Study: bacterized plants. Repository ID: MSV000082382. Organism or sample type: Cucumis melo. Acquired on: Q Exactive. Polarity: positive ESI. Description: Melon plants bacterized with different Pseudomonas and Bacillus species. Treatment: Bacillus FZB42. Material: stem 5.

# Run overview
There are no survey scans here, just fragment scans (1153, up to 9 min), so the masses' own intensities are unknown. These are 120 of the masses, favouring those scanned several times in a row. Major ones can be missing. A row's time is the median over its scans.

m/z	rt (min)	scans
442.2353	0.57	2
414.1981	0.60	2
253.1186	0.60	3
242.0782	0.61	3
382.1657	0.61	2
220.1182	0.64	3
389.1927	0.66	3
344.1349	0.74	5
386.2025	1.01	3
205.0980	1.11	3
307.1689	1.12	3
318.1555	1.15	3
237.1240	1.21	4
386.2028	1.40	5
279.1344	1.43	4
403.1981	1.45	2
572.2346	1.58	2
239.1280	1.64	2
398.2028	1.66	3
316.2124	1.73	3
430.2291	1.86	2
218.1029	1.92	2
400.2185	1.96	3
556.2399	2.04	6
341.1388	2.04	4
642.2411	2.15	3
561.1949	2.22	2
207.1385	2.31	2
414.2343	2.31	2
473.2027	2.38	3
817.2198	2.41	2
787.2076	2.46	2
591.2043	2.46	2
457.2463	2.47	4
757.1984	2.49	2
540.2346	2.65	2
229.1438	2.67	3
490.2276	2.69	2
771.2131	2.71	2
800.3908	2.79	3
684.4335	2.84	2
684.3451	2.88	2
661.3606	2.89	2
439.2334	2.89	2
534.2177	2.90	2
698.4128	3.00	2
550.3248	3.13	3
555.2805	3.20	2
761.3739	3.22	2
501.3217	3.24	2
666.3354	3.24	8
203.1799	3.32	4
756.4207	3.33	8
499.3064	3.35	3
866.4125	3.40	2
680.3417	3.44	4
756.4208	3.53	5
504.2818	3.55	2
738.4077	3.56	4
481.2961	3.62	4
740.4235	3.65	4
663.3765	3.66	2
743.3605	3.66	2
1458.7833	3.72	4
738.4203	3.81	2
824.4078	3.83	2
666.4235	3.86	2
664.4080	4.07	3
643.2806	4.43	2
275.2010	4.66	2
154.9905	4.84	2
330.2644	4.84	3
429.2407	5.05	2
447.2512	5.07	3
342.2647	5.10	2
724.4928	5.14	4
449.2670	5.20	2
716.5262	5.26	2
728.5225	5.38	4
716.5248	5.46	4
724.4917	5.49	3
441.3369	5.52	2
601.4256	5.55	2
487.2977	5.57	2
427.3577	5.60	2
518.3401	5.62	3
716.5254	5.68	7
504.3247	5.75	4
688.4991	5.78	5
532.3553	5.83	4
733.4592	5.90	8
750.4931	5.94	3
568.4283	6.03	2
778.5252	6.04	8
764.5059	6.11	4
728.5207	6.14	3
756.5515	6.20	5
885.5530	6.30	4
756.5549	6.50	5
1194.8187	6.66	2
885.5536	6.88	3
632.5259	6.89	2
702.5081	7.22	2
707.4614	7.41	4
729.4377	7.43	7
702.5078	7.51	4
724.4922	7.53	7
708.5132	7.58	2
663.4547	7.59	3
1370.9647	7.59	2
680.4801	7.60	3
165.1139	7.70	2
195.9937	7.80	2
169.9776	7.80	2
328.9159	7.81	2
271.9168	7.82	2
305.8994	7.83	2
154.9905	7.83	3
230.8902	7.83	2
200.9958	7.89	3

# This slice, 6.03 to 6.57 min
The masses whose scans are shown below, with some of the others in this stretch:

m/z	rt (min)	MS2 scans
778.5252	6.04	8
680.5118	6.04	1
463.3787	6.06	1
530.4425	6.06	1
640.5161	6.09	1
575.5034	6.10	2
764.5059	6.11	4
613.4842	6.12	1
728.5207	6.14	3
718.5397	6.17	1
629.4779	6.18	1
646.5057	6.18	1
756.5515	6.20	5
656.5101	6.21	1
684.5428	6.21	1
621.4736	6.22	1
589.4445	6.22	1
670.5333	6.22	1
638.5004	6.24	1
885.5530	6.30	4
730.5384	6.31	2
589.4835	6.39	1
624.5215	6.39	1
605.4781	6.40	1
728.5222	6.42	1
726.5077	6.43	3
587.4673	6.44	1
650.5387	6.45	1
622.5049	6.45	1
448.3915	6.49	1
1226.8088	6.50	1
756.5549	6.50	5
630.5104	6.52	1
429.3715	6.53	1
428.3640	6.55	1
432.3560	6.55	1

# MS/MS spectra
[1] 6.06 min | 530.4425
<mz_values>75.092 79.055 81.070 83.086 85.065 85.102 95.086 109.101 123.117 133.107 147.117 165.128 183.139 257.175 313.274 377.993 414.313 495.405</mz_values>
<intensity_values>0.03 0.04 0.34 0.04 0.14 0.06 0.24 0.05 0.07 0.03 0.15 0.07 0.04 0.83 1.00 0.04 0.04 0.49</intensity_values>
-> Ion formula C30H60NO6+; adduct and structure open. Estimated probability 0.99.
Peak formulas, by exact mass: 495.405 C30H55O5+ (loss of H2O + NH3); 313.274 C19H37O3+; 257.175 C14H25O4+; 165.128 C11H17O+; 147.117 C11H15+; 123.117 C9H15+; 109.101 C8H13+; 95.086 C7H11+; 85.102 C6H13+; 85.065 C5H9O+; 81.070 C6H9+

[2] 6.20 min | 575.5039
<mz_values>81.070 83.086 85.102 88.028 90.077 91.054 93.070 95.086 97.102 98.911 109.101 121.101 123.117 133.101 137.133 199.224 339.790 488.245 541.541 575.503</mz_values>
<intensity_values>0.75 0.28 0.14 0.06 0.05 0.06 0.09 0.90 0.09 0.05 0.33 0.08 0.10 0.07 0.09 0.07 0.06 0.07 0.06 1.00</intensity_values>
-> Best ion formula, uncertain: C37H67O4+. This spectrum alone may not be enough to confirm it. Estimated probability 0.79.
Peak formulas, by exact mass: 575.503 C37H67O4+ precursor; 137.133 C10H17+; 133.101 C10H13+; 123.117 C9H15+; 121.101 C9H13+; 109.101 C8H13+; 97.102 C7H13+; 95.086 C7H11+; 93.070 C7H9+; 91.054 C7H7+; 85.102 C6H13+; 83.086 C6H11+; 81.070 C6H9+

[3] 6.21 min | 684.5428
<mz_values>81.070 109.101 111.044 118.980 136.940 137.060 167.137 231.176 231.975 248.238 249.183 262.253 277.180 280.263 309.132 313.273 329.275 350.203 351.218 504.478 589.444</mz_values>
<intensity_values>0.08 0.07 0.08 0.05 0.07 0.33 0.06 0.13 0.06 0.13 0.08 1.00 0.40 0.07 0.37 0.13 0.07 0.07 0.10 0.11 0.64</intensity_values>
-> A weak lead: HexCer 33:2;O2, C39H73NO8, [M+H]+. Estimated probability 0.51.
Peak formulas, by exact mass: 504.478 C33H62NO2+ (loss of C6H12O6); 351.218 C20H31O5+; 313.273 C19H37O3+; 309.132 C16H21O6+; 280.263 C18H34NO+; 277.180 C17H25O3+; 262.253 C18H32N+; 248.238 C17H30N+; 231.176 C16H23O+; 137.060 C8H9O2+; 111.044 C6H7O2+; 109.101 C8H13+; 81.070 C6H9+

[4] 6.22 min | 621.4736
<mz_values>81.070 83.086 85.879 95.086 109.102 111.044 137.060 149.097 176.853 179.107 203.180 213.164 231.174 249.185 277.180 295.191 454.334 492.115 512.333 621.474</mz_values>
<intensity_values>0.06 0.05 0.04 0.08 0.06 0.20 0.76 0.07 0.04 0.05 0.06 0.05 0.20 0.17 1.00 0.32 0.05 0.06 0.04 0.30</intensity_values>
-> Best ion formula, uncertain: C37H65O7+. Estimated probability 0.64.
Peak formulas, by exact mass: 621.474 C37H65O7+ precursor; 295.191 C17H27O4+; 277.180 C17H25O3+; 249.185 C16H25O2+; 231.174 C16H23O+; 213.164 C16H21+; 203.180 C15H23+; 179.107 C11H15O2+; 149.097 C10H13O+; 137.060 C8H9O2+; 111.044 C6H7O2+; 109.102 C8H13+; 95.086 C7H11+; 83.086 C6H11+; 81.070 C6H9+

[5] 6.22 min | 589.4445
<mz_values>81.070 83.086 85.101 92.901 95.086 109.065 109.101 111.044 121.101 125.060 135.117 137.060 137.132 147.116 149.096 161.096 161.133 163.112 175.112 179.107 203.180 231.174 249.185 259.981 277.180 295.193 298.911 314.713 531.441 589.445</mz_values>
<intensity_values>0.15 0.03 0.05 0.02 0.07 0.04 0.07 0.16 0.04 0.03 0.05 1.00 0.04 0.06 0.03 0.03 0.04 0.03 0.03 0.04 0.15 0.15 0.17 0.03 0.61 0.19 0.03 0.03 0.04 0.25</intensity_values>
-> Formula candidates: C31H61N2O8+ 0.35. By mass alone: 135.117 C10H15+, 111.044 C6H7O2+, 109.101 C8H13+, 95.086 C7H11+, 81.070 C6H9+.

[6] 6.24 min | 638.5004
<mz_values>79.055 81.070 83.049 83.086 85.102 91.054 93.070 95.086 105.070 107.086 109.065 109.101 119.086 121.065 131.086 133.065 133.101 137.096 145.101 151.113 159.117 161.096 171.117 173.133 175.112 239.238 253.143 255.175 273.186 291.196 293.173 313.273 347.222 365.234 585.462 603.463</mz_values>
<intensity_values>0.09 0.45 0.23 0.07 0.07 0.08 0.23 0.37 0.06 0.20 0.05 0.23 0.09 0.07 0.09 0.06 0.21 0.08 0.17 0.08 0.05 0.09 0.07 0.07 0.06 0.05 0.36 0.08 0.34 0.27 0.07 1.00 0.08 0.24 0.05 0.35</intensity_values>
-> Best ion formula, uncertain: C37H68NO7+.
Peak formulas, by exact mass: 603.463 C37H63O6+ (loss of H2O + NH3); 365.234 C21H33O5+; 347.222 C21H31O4+; 313.273 C19H37O3+; 291.196 C18H27O3+; 273.186 C18H25O2+; 255.175 C18H23O+; 253.143 C14H21O4+; 239.238 C16H31O+; 175.112 C12H15O+; 173.133 C13H17+; 171.117 C13H15+; 161.096 C11H13O+; 159.117 C12H15+; 151.113 C10H15O+; 145.101 C11H13+; 137.096 C9H13O+; 133.101 C10H13+; 133.065 C9H9O+; 131.086 C10H11+; 121.065 C8H9O+; 119.086 C9H11+; 109.101 C8H13+; 109.065 C7H9O+; 107.086 C8H11+; 105.070 C8H9+; 95.086 C7H11+; 93.070 C7H9+; 91.054 C7H7+; 85.102 C6H13+; 83.086 C6H11+; 83.049 C5H7O+; 81.070 C6H9+; 79.055 C6H7+

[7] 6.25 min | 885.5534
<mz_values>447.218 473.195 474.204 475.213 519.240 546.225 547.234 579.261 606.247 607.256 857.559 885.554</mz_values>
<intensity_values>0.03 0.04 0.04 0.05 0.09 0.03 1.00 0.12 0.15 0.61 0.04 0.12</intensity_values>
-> [M+H]+ of C55H72N4O6; a weak lead is Pheophytin-b, C=Cc1c(C)c2cc3nc(c4c5[nH]c(cc6nc(cc1[nH]2)C(C=O)=C6CC)c(C)c5C(=O)C4C(=O)OC)C(CCC(=O)OCC=C(C)CCCC(C)CCCC(C)CCCC(C)C)C3C or something close to it. Estimated probability 0.66.
Peak formulas, by exact mass: 885.554 C55H73N4O6+ precursor; 607.256 C35H35N4O6+; 606.247 C35H34N4O6+•; 579.261 C34H35N4O5+; 547.234 C33H31N4O4+; 519.240 C32H31N4O3+

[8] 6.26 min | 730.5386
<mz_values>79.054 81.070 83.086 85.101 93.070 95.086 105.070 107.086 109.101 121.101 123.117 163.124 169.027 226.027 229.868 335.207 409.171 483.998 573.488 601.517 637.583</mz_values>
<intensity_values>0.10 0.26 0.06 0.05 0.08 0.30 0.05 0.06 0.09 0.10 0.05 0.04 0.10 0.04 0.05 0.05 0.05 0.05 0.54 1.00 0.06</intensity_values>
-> Best ion formula, uncertain: C40H77NO8P+. Estimated probability 0.55.
Peak formulas, by exact mass: 573.488 C37H65O4+; 226.027 C9H9NO4P+; 169.027 C4H10O5P+; 123.117 C9H15+; 121.101 C9H13+; 109.101 C8H13+; 107.086 C8H11+; 105.070 C8H9+; 95.086 C7H11+; 93.070 C7H9+; 85.101 C6H13+; 83.086 C6H11+; 81.070 C6H9+; 79.054 C6H7+

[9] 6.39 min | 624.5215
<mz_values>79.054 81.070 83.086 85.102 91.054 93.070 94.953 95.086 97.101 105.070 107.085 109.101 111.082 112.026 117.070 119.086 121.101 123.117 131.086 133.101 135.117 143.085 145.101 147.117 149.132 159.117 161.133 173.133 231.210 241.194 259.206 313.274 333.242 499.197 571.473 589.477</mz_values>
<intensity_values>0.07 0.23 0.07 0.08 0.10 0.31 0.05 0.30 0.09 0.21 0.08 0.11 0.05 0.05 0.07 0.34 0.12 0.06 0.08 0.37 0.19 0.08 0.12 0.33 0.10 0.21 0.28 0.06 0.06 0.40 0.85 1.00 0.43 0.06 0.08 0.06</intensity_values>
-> Best ion formula, uncertain: C37H70NO6+.
Peak formulas, by exact mass: 571.473 C37H63O4+ (loss of 2 H2O + NH3); 333.242 C21H33O3+; 313.274 C19H37O3+; 259.206 C18H27O+; 241.194 C18H25+; 231.210 C17H27+; 173.133 C13H17+; 161.133 C12H17+; 159.117 C12H15+; 149.132 C11H17+; 147.117 C11H15+; 145.101 C11H13+; 143.085 C11H11+; 135.117 C10H15+; 133.101 C10H13+; 131.086 C10H11+; 123.117 C9H15+; 121.101 C9H13+; 119.086 C9H11+; 117.070 C9H9+; 109.101 C8H13+; 107.085 C8H11+; 105.070 C8H9+; 97.101 C7H13+; 95.086 C7H11+; 93.070 C7H9+; 91.054 C7H7+; 85.102 C6H13+; 83.086 C6H11+; 81.070 C6H9+; 79.054 C6H7+

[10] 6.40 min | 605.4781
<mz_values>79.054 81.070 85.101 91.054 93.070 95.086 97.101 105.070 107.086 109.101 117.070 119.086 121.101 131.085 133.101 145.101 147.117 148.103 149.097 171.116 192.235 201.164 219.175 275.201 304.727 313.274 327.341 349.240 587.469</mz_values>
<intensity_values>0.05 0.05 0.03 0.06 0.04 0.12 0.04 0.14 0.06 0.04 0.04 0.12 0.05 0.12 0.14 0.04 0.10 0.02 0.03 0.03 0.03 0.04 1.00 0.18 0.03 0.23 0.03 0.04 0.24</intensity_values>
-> Best ion formula, uncertain: C37H65O6+.
Peak formulas, by exact mass: 587.469 C37H63O5+ (loss of H2O); 313.274 C19H37O3+; 275.201 C18H27O2+; 219.175 C15H23O+; 147.117 C11H15+; 133.101 C10H13+; 131.085 C10H11+; 121.101 C9H13+; 119.086 C9H11+; 117.070 C9H9+; 107.086 C8H11+; 105.070 C8H9+; 95.086 C7H11+; 93.070 C7H9+; 91.054 C7H7+; 81.070 C6H9+; 79.054 C6H7+

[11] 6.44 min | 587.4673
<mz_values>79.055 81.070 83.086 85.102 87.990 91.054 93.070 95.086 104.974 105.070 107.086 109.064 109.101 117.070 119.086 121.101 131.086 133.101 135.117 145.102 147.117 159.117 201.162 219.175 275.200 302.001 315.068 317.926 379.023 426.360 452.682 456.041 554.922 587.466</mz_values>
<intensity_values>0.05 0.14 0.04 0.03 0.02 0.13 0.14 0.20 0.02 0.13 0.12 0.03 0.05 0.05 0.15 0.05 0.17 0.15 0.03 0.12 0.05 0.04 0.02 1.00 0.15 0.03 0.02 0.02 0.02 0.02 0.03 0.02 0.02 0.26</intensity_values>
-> Best ion formula, uncertain: C37H63O5+. This ion alone may not settle the call. Estimated probability 0.72.
Peak formulas, by exact mass: 587.466 C37H63O5+ precursor; 275.200 C18H27O2+; 219.175 C15H23O+; 159.117 C12H15+; 147.117 C11H15+; 145.102 C11H13+; 133.101 C10H13+; 131.086 C10H11+; 121.101 C9H13+; 119.086 C9H11+; 117.070 C9H9+; 109.101 C8H13+; 107.086 C8H11+; 105.070 C8H9+; 95.086 C7H11+; 93.070 C7H9+; 91.054 C7H7+; 81.070 C6H9+; 79.055 C6H7+

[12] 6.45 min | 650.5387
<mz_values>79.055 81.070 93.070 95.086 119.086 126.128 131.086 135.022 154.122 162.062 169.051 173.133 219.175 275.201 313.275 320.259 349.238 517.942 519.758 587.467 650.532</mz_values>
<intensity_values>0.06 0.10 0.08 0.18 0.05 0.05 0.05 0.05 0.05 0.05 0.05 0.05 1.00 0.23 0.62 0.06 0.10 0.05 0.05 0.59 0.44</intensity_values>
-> Best ion formula, uncertain: C39H72NO6+.
Peak formulas, by exact mass: 650.532 C39H72NO6+ precursor; 587.467 C37H63O5+; 349.238 C21H33O4+; 320.259 C20H34NO2+; 313.275 C19H37O3+; 275.201 C18H27O2+; 219.175 C15H23O+; 173.133 C13H17+; 169.051 C8H9O4+; 154.122 C9H16NO+; 131.086 C10H11+; 119.086 C9H11+; 95.086 C7H11+; 93.070 C7H9+; 81.070 C6H9+; 79.055 C6H7+

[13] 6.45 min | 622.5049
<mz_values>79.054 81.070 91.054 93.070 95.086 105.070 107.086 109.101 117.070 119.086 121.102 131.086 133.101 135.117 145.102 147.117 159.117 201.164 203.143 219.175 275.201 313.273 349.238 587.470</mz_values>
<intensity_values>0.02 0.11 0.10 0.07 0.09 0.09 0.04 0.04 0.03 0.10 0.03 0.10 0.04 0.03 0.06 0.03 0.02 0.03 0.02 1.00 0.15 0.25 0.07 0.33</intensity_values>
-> Best ion formula, uncertain: C37H68NO6+.
Peak formulas, by exact mass: 587.470 C37H63O5+ (loss of H2O + NH3); 349.238 C21H33O4+; 313.273 C19H37O3+; 275.201 C18H27O2+; 219.175 C15H23O+; 145.102 C11H13+; 131.086 C10H11+; 119.086 C9H11+; 105.070 C8H9+; 95.086 C7H11+; 93.070 C7H9+; 91.054 C7H7+; 81.070 C6H9+

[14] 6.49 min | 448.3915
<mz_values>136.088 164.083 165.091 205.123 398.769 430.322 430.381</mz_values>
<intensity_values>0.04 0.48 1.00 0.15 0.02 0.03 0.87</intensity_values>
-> Formula candidates: C27H50N3O2+ 0.83. If right, neutral C27H49N3O2, [M+H]+. Assuming C27H50N3O2+: peaks explained: 430.381 C27H48N3O+, 205.123 C13H17O2+, 165.091 C10H13O2+. Precursor loses H2O to 430.381.

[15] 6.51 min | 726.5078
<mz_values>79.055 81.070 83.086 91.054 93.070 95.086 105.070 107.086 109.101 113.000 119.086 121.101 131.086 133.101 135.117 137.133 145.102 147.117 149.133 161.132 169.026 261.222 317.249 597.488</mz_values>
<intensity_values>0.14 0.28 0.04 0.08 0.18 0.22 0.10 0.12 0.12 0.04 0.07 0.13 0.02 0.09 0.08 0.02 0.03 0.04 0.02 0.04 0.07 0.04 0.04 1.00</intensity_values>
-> [M+NH4]+ of C40H69O8P; a weak lead is CCC=CCC=CCC=CCCCCCCCC(=O)OC(COC(=O)CCCCCCCC=CCC=CCCCCC)COP(=O)(O)OC or something close to it. Estimated probability 0.66.
Peak formulas, by exact mass: 261.222 C18H29O+; 169.026 C4H10O5P+; 135.117 C10H15+; 133.101 C10H13+; 121.101 C9H13+; 119.086 C9H11+; 109.101 C8H13+; 107.086 C8H11+; 105.070 C8H9+; 95.086 C7H11+; 93.070 C7H9+; 91.054 C7H7+; 83.086 C6H11+; 81.070 C6H9+; 79.055 C6H7+

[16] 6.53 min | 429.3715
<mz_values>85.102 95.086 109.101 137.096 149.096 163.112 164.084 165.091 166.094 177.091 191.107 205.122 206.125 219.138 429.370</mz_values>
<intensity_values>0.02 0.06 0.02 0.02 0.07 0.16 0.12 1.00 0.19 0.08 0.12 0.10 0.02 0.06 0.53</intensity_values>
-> By mass alone: 149.096 C10H13O+, 95.086 C7H11+.

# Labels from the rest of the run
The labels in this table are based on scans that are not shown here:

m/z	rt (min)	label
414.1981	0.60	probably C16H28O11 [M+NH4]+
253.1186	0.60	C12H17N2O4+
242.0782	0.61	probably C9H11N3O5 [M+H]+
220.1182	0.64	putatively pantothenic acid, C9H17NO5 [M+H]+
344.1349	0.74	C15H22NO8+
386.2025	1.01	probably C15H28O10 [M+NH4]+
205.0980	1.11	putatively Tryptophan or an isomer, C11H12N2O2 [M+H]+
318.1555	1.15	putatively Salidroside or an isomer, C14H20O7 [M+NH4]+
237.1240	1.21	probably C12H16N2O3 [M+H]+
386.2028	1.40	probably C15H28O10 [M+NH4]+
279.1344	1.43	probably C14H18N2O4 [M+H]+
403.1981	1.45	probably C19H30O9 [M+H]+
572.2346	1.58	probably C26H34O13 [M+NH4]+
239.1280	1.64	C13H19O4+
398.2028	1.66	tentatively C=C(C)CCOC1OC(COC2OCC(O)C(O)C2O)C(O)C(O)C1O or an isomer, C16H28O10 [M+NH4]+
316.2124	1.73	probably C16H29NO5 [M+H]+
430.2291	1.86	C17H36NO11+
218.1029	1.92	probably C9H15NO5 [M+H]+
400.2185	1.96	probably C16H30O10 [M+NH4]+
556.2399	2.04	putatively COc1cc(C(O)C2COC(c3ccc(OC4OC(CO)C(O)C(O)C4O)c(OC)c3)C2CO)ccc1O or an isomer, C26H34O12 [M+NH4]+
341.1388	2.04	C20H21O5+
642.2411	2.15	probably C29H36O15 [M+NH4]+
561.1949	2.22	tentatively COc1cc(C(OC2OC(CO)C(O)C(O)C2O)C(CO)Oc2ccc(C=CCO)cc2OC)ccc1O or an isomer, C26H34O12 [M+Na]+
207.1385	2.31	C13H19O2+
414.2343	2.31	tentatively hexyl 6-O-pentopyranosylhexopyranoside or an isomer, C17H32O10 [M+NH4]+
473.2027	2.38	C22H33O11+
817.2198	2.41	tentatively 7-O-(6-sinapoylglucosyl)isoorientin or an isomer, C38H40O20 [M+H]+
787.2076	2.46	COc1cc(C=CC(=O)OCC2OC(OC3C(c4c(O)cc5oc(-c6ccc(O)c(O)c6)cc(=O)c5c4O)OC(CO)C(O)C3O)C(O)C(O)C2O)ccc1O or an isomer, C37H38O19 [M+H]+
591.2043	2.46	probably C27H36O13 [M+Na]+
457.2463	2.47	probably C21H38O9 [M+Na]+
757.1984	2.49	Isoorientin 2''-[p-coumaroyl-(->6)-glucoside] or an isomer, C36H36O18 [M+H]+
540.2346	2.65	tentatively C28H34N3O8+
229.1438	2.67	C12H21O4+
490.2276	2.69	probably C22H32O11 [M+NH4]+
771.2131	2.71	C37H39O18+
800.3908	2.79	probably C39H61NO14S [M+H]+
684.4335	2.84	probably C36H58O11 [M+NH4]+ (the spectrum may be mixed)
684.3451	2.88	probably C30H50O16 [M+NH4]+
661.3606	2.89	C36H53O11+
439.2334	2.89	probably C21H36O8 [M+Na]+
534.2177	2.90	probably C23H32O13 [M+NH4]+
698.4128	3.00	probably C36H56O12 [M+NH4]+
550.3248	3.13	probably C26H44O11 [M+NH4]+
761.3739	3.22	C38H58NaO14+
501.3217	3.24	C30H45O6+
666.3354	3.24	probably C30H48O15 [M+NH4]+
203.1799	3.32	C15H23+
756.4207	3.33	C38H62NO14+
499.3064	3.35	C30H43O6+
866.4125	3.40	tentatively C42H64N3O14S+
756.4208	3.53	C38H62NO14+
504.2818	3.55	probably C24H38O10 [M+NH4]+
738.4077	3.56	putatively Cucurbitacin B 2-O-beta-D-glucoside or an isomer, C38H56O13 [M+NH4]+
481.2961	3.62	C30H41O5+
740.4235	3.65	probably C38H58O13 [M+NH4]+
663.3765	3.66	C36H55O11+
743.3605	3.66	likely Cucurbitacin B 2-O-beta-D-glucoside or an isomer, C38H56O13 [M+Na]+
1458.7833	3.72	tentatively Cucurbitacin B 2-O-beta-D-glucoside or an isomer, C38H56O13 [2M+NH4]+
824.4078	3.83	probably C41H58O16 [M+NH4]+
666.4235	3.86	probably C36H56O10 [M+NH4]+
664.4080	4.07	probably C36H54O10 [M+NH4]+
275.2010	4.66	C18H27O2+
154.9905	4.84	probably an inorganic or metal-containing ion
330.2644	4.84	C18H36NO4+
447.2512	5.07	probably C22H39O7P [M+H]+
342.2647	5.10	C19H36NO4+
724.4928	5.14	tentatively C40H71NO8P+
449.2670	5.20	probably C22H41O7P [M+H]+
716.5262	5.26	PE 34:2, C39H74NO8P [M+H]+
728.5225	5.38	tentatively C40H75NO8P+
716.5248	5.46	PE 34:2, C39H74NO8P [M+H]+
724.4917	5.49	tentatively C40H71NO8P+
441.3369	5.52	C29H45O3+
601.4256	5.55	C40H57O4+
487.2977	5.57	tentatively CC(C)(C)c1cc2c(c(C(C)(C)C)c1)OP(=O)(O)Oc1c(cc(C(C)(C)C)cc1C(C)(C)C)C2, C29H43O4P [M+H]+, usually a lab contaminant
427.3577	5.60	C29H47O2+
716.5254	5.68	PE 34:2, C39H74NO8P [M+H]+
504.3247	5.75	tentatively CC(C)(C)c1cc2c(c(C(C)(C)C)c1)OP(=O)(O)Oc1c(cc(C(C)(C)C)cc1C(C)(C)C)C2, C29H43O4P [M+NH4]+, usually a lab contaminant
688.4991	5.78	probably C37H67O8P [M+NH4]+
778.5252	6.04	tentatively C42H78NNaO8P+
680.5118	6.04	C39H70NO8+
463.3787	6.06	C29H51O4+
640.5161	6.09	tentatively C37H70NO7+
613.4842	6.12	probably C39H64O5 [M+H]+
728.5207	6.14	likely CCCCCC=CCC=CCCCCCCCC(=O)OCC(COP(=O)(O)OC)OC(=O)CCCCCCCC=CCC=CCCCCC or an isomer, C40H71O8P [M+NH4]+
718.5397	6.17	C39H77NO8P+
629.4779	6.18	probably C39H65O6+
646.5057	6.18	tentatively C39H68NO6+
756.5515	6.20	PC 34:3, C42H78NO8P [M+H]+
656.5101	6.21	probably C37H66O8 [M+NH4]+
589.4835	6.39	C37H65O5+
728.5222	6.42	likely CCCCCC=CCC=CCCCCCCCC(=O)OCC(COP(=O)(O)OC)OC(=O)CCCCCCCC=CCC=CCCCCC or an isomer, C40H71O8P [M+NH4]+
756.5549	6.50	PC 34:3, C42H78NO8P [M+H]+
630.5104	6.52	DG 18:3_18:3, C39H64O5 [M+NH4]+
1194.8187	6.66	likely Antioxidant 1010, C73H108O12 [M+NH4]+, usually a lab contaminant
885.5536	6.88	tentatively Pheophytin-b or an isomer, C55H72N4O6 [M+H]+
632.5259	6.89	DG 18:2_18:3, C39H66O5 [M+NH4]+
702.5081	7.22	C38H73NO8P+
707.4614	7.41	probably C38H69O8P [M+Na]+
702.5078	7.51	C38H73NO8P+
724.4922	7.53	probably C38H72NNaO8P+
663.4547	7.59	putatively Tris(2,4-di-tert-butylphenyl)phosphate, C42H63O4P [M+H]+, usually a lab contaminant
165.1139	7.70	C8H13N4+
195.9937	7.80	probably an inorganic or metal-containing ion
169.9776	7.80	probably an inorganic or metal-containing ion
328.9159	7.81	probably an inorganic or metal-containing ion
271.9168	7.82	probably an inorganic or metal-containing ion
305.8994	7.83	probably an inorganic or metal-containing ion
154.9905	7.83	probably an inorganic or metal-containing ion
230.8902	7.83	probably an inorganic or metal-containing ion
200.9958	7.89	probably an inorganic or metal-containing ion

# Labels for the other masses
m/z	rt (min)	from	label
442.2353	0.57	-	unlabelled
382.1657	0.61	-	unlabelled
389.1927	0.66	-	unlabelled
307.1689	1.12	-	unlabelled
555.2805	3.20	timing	probably [M+Na]+ of the molecule that gives 550.3248 (C26H44O11)
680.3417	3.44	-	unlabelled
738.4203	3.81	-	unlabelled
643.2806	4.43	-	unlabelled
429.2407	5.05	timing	probably [M+H-H2O]+ of the molecule that gives 447.2512 (C22H39O7P)
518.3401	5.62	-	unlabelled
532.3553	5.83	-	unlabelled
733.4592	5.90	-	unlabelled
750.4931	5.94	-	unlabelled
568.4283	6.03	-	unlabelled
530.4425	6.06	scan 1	C30H60NO6+
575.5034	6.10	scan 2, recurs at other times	tentatively C37H67O4+ (perhaps background, or a peak's tail)
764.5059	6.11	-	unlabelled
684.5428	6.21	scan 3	tentatively HexCer 33:2;O2, C39H73NO8 [M+H]+
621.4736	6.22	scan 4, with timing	probably [M+H-H2O]+ of the molecule that gives 656.5101 (C37H66O8)
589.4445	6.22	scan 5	unlabelled
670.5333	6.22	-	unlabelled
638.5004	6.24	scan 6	tentatively C37H68NO7+
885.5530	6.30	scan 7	tentatively Pheophytin-b or an isomer, C55H72N4O6 [M+H]+
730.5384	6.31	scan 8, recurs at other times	tentatively C40H77NO8P+ (perhaps background, or a peak's tail)
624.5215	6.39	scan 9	tentatively C37H70NO6+
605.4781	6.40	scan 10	tentatively C37H65O6+
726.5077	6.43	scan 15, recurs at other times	tentatively CCC=CCC=CCC=CCCCCCCCC(=O)OC(COC(=O)CCCCCCCC=CCC=CCCCCC)COP(=O)(O)OC or an isomer, C40H69O8P [M+NH4]+ (perhaps background, or a peak's tail)
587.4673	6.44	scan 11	tentatively C37H63O5+
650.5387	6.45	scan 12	tentatively C39H72NO6+
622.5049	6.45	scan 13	tentatively C37H68NO6+
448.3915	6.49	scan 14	unlabelled
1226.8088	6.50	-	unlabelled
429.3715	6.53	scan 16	unlabelled
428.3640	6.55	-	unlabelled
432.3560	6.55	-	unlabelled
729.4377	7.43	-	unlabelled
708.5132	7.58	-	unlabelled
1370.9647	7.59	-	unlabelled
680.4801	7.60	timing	probably [M+NH4]+ of the molecule that gives 663.4547 (putatively Tris(2,4-di-tert-butylphenyl)phosphate), usually a lab contaminant

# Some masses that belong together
- At 3.13 min, 2 masses probably come from one molecule, C26H44O11: 550.3248 [M+NH4]+ and 555.2805 [M+Na]+.
- At 5.07 min, 2 masses probably come from one molecule, C22H39O7P: 447.2512 [M+H]+ and 429.2407 [M+H-H2O]+.
- At 6.21 min, 2 masses probably come from one molecule, C37H66O8: 656.5101 [M+NH4]+ and 621.4736 [M+H-H2O]+.
- At 7.59 min, 2 masses probably come from one molecule, putatively Tris(2,4-di-tert-butylphenyl)phosphate (C42H63O4P), usually a lab contaminant: 663.4547 [M+H]+ and 680.4801 [M+NH4]+.